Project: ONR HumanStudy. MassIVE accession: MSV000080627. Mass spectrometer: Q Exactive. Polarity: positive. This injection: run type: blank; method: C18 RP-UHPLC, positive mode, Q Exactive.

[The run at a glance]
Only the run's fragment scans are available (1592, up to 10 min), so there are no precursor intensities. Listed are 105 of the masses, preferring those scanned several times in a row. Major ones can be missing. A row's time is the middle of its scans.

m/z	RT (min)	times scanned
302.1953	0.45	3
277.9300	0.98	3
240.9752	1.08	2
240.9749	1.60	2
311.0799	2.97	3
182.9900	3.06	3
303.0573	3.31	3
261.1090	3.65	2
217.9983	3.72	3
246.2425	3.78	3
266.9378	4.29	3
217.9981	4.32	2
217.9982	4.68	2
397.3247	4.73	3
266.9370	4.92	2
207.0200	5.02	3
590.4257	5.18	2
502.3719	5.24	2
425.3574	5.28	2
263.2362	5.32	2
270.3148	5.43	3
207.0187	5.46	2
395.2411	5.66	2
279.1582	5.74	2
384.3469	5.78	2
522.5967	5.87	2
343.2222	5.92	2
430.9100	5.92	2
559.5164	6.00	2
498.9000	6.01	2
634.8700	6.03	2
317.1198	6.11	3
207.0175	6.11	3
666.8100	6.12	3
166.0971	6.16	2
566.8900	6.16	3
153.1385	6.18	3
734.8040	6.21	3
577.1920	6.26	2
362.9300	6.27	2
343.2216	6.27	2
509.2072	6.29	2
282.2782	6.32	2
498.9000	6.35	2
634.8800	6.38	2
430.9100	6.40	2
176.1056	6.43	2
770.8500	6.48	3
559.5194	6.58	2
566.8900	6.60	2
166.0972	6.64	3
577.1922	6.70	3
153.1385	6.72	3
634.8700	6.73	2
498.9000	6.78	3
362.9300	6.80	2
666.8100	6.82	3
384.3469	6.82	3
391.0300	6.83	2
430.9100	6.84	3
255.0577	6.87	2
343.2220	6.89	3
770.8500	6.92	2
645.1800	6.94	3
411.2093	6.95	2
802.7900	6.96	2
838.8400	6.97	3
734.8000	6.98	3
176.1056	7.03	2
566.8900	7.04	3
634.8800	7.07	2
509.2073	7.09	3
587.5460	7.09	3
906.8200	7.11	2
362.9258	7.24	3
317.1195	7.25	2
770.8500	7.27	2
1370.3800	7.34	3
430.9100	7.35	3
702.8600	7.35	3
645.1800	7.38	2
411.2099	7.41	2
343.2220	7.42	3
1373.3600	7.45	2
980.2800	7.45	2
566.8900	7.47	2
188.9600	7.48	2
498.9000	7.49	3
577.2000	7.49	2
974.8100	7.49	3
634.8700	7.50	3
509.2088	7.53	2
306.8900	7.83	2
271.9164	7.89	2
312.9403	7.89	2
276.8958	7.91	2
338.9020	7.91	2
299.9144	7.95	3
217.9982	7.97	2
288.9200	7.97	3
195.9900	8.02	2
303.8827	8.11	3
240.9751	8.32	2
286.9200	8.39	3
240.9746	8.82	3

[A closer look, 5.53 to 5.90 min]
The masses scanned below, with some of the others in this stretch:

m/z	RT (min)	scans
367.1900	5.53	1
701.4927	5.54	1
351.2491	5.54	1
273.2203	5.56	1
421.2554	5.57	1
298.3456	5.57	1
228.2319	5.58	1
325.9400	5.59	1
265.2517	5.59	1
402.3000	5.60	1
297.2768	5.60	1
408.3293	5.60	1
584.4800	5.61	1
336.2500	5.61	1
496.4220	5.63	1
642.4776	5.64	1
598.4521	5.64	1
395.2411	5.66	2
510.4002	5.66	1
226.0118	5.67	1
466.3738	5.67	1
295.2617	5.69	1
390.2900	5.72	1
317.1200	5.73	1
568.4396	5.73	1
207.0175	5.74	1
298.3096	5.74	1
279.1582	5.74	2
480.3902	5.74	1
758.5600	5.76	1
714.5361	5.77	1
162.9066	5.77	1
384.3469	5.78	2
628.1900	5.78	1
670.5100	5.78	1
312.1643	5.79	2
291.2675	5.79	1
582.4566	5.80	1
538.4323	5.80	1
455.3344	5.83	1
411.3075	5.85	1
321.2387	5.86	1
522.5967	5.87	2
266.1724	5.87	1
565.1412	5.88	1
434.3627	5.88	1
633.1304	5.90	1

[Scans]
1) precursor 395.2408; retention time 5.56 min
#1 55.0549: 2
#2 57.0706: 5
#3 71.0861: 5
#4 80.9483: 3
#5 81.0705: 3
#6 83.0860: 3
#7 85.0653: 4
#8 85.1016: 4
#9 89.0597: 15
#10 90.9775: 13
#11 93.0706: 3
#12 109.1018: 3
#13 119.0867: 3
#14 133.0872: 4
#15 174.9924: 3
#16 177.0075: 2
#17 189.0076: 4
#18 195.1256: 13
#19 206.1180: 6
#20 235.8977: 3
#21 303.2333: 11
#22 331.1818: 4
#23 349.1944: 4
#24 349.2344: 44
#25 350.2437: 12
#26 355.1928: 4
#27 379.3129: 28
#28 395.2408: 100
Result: Ion formula probably C20H36NaO6+.
Fragment ions: 55.0549 = C4H7+; 57.0706 = C4H9+; 71.0861 = C5H11+; 81.0705 = C6H9+; 83.0860 = C6H11+; 85.0653 = C5H9O+; 85.1016 = C6H13+; 89.0597 = C4H9O2+; 93.0706 = C7H9+; 109.1018 = C8H13+; 119.0867 = C9H11+; 303.2333 = C20H31O2+; 349.2344 = C19H34NaO4+ (loss of CH2O2); 395.2408 = C20H36NaO6+ precursor

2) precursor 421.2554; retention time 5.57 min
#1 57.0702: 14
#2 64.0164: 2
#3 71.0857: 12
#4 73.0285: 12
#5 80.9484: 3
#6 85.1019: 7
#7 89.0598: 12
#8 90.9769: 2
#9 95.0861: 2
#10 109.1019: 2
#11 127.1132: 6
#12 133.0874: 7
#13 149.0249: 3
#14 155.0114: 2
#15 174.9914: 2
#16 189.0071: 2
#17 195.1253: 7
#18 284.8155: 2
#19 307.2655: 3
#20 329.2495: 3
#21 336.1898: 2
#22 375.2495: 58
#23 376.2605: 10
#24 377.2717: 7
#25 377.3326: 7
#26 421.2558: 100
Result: Mass differences fit CH2O2 to 375.2495.

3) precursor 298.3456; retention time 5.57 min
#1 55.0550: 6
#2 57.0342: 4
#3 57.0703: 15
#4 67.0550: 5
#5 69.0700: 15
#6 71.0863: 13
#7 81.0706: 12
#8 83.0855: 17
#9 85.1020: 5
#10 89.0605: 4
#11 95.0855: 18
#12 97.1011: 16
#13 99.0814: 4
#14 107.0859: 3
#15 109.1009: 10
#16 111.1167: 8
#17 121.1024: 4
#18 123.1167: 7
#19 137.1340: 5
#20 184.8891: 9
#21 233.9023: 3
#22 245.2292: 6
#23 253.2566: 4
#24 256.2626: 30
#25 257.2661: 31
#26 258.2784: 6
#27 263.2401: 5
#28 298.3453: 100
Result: Ion formula probably C20H44N+. This spectrum alone may not be enough to confirm it.

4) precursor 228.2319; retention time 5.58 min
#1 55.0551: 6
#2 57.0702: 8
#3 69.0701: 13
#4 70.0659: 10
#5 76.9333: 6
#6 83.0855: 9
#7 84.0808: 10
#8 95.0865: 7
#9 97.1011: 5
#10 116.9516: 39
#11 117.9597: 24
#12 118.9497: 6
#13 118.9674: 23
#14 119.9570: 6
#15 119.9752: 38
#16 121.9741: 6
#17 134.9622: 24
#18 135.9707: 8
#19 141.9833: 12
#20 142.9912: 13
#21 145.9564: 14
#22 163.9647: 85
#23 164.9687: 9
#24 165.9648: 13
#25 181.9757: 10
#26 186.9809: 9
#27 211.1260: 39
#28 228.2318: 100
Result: Ion C14H30NO+, likely [M+H]+ of C14H29NO; structure open. Much of the strong signal is not assigned to this ion.

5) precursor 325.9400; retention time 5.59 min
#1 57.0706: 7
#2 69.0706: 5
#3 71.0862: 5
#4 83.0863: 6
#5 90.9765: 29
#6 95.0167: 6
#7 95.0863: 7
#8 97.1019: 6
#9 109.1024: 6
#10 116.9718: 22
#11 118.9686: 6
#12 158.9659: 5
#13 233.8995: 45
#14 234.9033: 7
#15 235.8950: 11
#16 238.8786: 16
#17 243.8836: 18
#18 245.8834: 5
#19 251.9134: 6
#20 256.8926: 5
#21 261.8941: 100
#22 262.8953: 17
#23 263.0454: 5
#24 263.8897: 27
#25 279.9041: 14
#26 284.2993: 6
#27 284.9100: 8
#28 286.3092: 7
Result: Reads as inorganic or metal-containing ion.

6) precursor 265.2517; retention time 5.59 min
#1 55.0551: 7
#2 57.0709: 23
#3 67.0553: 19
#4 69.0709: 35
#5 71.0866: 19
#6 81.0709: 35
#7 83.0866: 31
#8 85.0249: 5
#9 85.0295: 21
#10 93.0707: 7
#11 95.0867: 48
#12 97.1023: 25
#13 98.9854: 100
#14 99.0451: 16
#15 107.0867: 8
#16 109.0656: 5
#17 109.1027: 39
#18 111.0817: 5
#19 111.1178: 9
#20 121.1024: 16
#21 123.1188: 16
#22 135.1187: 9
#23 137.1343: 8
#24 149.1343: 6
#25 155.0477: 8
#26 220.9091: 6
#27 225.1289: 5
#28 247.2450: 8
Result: The ion is C18H33O+.
Fragment ions: 55.0551 = C4H7+; 57.0709 = C4H9+; 67.0553 = C5H7+; 69.0709 = C5H9+; 71.0866 = C5H11+; 81.0709 = C6H9+; 83.0866 = C6H11+; 93.0707 = C7H9+; 95.0867 = C7H11+; 97.1023 = C7H13+; 107.0867 = C8H11+; 109.0656 = C7H9O+; 111.0817 = C7H11O+; 111.1178 = C8H15+; 121.1024 = C9H13+

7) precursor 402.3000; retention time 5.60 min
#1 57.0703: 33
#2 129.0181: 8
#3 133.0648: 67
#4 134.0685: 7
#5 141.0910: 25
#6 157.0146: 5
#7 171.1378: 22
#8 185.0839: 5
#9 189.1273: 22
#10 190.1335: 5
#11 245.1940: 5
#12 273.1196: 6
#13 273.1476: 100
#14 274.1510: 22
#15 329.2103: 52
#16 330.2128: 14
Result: Ion formula probably C23H41NNaO3+. This ion alone may not settle the call.
Fragment ions: 57.0703 = C4H9+; 133.0648 = C9H9O+; 141.0910 = C8H13O2+; 171.1378 = C10H19O2+; 189.1273 = C13H17O+; 273.1476 = C15H22NaO3+; 329.2103 = C19H30NaO3+ (loss of C4H11N)

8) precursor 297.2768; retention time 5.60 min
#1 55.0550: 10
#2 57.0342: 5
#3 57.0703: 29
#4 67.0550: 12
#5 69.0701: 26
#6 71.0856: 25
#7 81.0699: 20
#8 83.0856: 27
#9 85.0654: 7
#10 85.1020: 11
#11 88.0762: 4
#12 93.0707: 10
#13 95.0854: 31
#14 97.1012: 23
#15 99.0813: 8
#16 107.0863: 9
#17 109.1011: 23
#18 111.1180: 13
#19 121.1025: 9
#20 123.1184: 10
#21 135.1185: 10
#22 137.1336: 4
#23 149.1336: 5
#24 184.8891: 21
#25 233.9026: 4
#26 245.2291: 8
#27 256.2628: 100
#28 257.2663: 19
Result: Ion C19H37O2+, likely [M+H]+ of C19H36O2; structure open.
Fragment ions: 55.0550 = C4H7+; 57.0342 = C3H5O+; 57.0703 = C4H9+; 67.0550 = C5H7+; 69.0701 = C5H9+; 71.0856 = C5H11+; 81.0699 = C6H9+; 83.0856 = C6H11+; 85.0654 = C5H9O+; 85.1020 = C6H13+; 93.0707 = C7H9+; 95.0854 = C7H11+; 97.1012 = C7H13+; 99.0813 = C6H11O+; 107.0863 = C8H11+; 109.1011 = C8H13+; 111.1180 = C8H15+; 121.1025 = C9H13+; 137.1336 = C10H17+; 149.1336 = C11H17+

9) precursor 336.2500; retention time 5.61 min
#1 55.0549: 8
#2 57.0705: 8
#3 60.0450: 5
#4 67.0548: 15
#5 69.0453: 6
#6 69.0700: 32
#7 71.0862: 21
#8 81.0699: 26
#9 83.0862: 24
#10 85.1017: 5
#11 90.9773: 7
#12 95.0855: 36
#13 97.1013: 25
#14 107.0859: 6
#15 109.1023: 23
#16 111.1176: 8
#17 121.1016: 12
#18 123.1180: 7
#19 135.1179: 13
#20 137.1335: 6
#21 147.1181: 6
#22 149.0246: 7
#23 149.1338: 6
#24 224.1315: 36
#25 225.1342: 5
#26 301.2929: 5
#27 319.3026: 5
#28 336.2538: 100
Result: No annotation.

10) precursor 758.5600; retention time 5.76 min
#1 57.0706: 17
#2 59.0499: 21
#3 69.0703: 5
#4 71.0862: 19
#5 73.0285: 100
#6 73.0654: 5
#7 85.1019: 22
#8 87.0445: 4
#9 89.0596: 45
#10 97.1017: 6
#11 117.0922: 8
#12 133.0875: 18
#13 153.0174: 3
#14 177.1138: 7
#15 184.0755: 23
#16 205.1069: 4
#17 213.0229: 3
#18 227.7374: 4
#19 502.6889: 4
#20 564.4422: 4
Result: Unassigned.

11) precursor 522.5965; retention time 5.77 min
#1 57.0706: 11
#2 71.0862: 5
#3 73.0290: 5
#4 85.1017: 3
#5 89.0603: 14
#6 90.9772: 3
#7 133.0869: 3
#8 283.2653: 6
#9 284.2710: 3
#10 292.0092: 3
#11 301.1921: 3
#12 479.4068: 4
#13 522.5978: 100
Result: The ion is C36H76N+.

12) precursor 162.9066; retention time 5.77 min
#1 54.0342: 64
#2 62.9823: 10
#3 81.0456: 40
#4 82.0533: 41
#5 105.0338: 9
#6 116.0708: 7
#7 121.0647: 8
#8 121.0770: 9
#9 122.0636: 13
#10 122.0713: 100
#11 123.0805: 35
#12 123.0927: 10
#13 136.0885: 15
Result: Unknown.

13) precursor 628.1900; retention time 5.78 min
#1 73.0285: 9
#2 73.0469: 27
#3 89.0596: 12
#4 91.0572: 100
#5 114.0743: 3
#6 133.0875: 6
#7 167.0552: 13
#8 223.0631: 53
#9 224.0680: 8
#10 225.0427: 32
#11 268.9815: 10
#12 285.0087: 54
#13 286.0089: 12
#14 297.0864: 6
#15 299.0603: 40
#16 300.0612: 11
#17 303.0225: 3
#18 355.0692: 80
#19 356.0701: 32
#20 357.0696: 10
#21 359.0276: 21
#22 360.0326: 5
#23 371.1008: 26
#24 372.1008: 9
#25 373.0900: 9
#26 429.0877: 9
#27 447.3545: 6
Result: Reads as siloxane background ion.

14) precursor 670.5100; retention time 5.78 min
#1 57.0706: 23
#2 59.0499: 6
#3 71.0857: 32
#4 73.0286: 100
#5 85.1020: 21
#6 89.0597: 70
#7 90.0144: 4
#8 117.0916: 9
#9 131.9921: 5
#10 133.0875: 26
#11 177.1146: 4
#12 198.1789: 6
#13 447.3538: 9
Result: Ion formula probably C34H72NO11+.
Fragment ions: 57.0706 = C4H9+; 59.0499 = C3H7O+; 71.0857 = C5H11+; 73.0286 = C3H5O2+; 85.1020 = C6H13+; 89.0597 = C4H9O2+; 117.0916 = C6H13O2+

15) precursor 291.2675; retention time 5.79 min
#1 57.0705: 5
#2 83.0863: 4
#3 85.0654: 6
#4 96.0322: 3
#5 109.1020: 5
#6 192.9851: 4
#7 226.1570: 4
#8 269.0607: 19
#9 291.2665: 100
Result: Ion formula probably C20H35O+. This ion alone may not settle the call.

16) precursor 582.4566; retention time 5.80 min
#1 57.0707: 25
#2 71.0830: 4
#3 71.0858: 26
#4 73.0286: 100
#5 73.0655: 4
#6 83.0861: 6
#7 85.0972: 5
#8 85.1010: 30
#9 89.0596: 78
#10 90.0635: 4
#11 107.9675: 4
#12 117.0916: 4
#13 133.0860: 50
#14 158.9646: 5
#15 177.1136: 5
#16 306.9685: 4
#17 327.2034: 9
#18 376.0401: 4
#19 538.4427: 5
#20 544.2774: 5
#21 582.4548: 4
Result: Ion C30H64NO9+, likely [M+NH4]+ of C30H60O9; structure open.
Fragment ions: 57.0707 = C4H9+; 71.0858 = C5H11+; 73.0286 = C3H5O2+; 83.0861 = C6H11+; 85.1010 = C6H13+; 89.0596 = C4H9O2+; 117.0916 = C6H13O2+; 133.0860 = C6H13O3+; 327.2034 = C14H31O8+; 582.4548 = C30H64NO9+ precursor

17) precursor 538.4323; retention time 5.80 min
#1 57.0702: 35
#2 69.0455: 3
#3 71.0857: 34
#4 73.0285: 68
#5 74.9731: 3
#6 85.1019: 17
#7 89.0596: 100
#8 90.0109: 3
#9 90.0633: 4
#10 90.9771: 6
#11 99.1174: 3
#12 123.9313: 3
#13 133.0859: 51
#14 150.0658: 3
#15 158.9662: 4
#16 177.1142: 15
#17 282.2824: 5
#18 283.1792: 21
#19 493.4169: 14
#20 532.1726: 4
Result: Ion formula probably C28H60NO8+.
Fragment ions: 57.0702 = C4H9+; 71.0857 = C5H11+; 73.0285 = C3H5O2+; 85.1019 = C6H13+

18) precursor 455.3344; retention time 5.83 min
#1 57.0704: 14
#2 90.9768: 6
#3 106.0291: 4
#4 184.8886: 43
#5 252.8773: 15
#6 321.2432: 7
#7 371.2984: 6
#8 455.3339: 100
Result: The ion is C24H48NaO6+. This ion alone may not settle the call.

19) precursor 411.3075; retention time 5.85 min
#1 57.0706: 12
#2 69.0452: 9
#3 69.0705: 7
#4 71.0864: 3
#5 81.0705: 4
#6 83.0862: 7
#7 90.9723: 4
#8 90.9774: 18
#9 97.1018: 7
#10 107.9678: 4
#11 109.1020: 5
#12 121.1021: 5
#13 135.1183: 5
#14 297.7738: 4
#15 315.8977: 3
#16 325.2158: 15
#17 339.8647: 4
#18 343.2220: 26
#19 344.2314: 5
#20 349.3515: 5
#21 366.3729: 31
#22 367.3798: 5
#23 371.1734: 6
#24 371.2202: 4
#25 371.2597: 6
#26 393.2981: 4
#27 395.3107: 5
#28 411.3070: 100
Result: Ion formula probably C24H43O5+. This scan alone may not settle the call.

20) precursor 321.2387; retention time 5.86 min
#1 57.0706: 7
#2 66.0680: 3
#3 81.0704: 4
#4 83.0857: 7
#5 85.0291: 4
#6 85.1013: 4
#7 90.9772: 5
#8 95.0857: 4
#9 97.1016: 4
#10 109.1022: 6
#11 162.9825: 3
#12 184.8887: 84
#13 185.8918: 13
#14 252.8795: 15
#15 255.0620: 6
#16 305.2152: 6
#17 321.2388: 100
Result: Ion formula probably C18H34NaO3+. This ion alone may not settle the call.

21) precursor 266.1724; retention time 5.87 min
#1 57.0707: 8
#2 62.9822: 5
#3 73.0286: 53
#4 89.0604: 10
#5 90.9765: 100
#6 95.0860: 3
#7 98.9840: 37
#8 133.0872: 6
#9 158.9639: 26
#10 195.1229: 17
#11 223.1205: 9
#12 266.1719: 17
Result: Ion formula probably C13H25NNaO3+. This ion alone may not settle the call. Much of the strong signal is not assigned to this ion.

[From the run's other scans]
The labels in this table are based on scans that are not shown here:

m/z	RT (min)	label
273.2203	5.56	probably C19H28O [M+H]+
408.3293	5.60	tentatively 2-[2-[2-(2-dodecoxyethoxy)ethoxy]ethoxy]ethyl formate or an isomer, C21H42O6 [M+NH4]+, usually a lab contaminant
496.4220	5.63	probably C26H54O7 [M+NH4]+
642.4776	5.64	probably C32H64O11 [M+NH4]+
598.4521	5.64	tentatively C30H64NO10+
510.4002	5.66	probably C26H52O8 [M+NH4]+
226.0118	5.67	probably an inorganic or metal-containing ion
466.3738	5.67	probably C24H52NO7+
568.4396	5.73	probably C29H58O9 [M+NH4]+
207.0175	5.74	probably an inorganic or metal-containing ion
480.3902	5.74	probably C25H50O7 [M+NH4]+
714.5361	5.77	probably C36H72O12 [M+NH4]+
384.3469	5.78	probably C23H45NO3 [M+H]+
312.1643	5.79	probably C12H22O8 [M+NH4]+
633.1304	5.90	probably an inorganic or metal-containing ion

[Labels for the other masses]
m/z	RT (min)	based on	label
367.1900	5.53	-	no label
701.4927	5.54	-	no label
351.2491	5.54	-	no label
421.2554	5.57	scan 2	no label
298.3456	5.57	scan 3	tentatively C20H44N+
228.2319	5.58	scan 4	probably C14H29NO [M+H]+ (the spectrum may be mixed)
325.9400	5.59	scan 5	probably an inorganic or metal-containing ion
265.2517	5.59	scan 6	C18H33O+
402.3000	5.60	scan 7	tentatively C23H41NNaO3+
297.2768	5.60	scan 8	probably C19H36O2 [M+H]+
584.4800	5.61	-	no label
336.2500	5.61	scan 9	no label
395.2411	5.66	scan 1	tentatively C20H36NaO6+
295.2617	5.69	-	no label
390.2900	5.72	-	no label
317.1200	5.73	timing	probably [M+Na]+ of the molecule that gives 312.1643 (C12H22O8)
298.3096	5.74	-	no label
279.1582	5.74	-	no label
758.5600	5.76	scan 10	no label
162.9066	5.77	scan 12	no label
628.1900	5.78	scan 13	probably a siloxane background ion
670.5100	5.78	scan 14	tentatively C34H72NO11+
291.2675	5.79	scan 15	tentatively C20H35O+
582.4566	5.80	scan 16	probably C30H60O9 [M+NH4]+
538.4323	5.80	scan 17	tentatively C28H60NO8+
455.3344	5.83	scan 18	probably C24H48NaO6+
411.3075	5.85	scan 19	tentatively C24H43O5+
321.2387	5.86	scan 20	tentatively C18H34NaO3+
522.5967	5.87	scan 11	probably C36H76N+
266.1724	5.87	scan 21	tentatively C13H25NNaO3+ (the spectrum may be mixed)
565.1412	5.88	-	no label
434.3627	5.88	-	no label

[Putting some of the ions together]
- At 5.79 min, 2 masses probably come from one molecule, C12H22O8: 312.1643 [M+NH4]+ and 317.1200 [M+Na]+.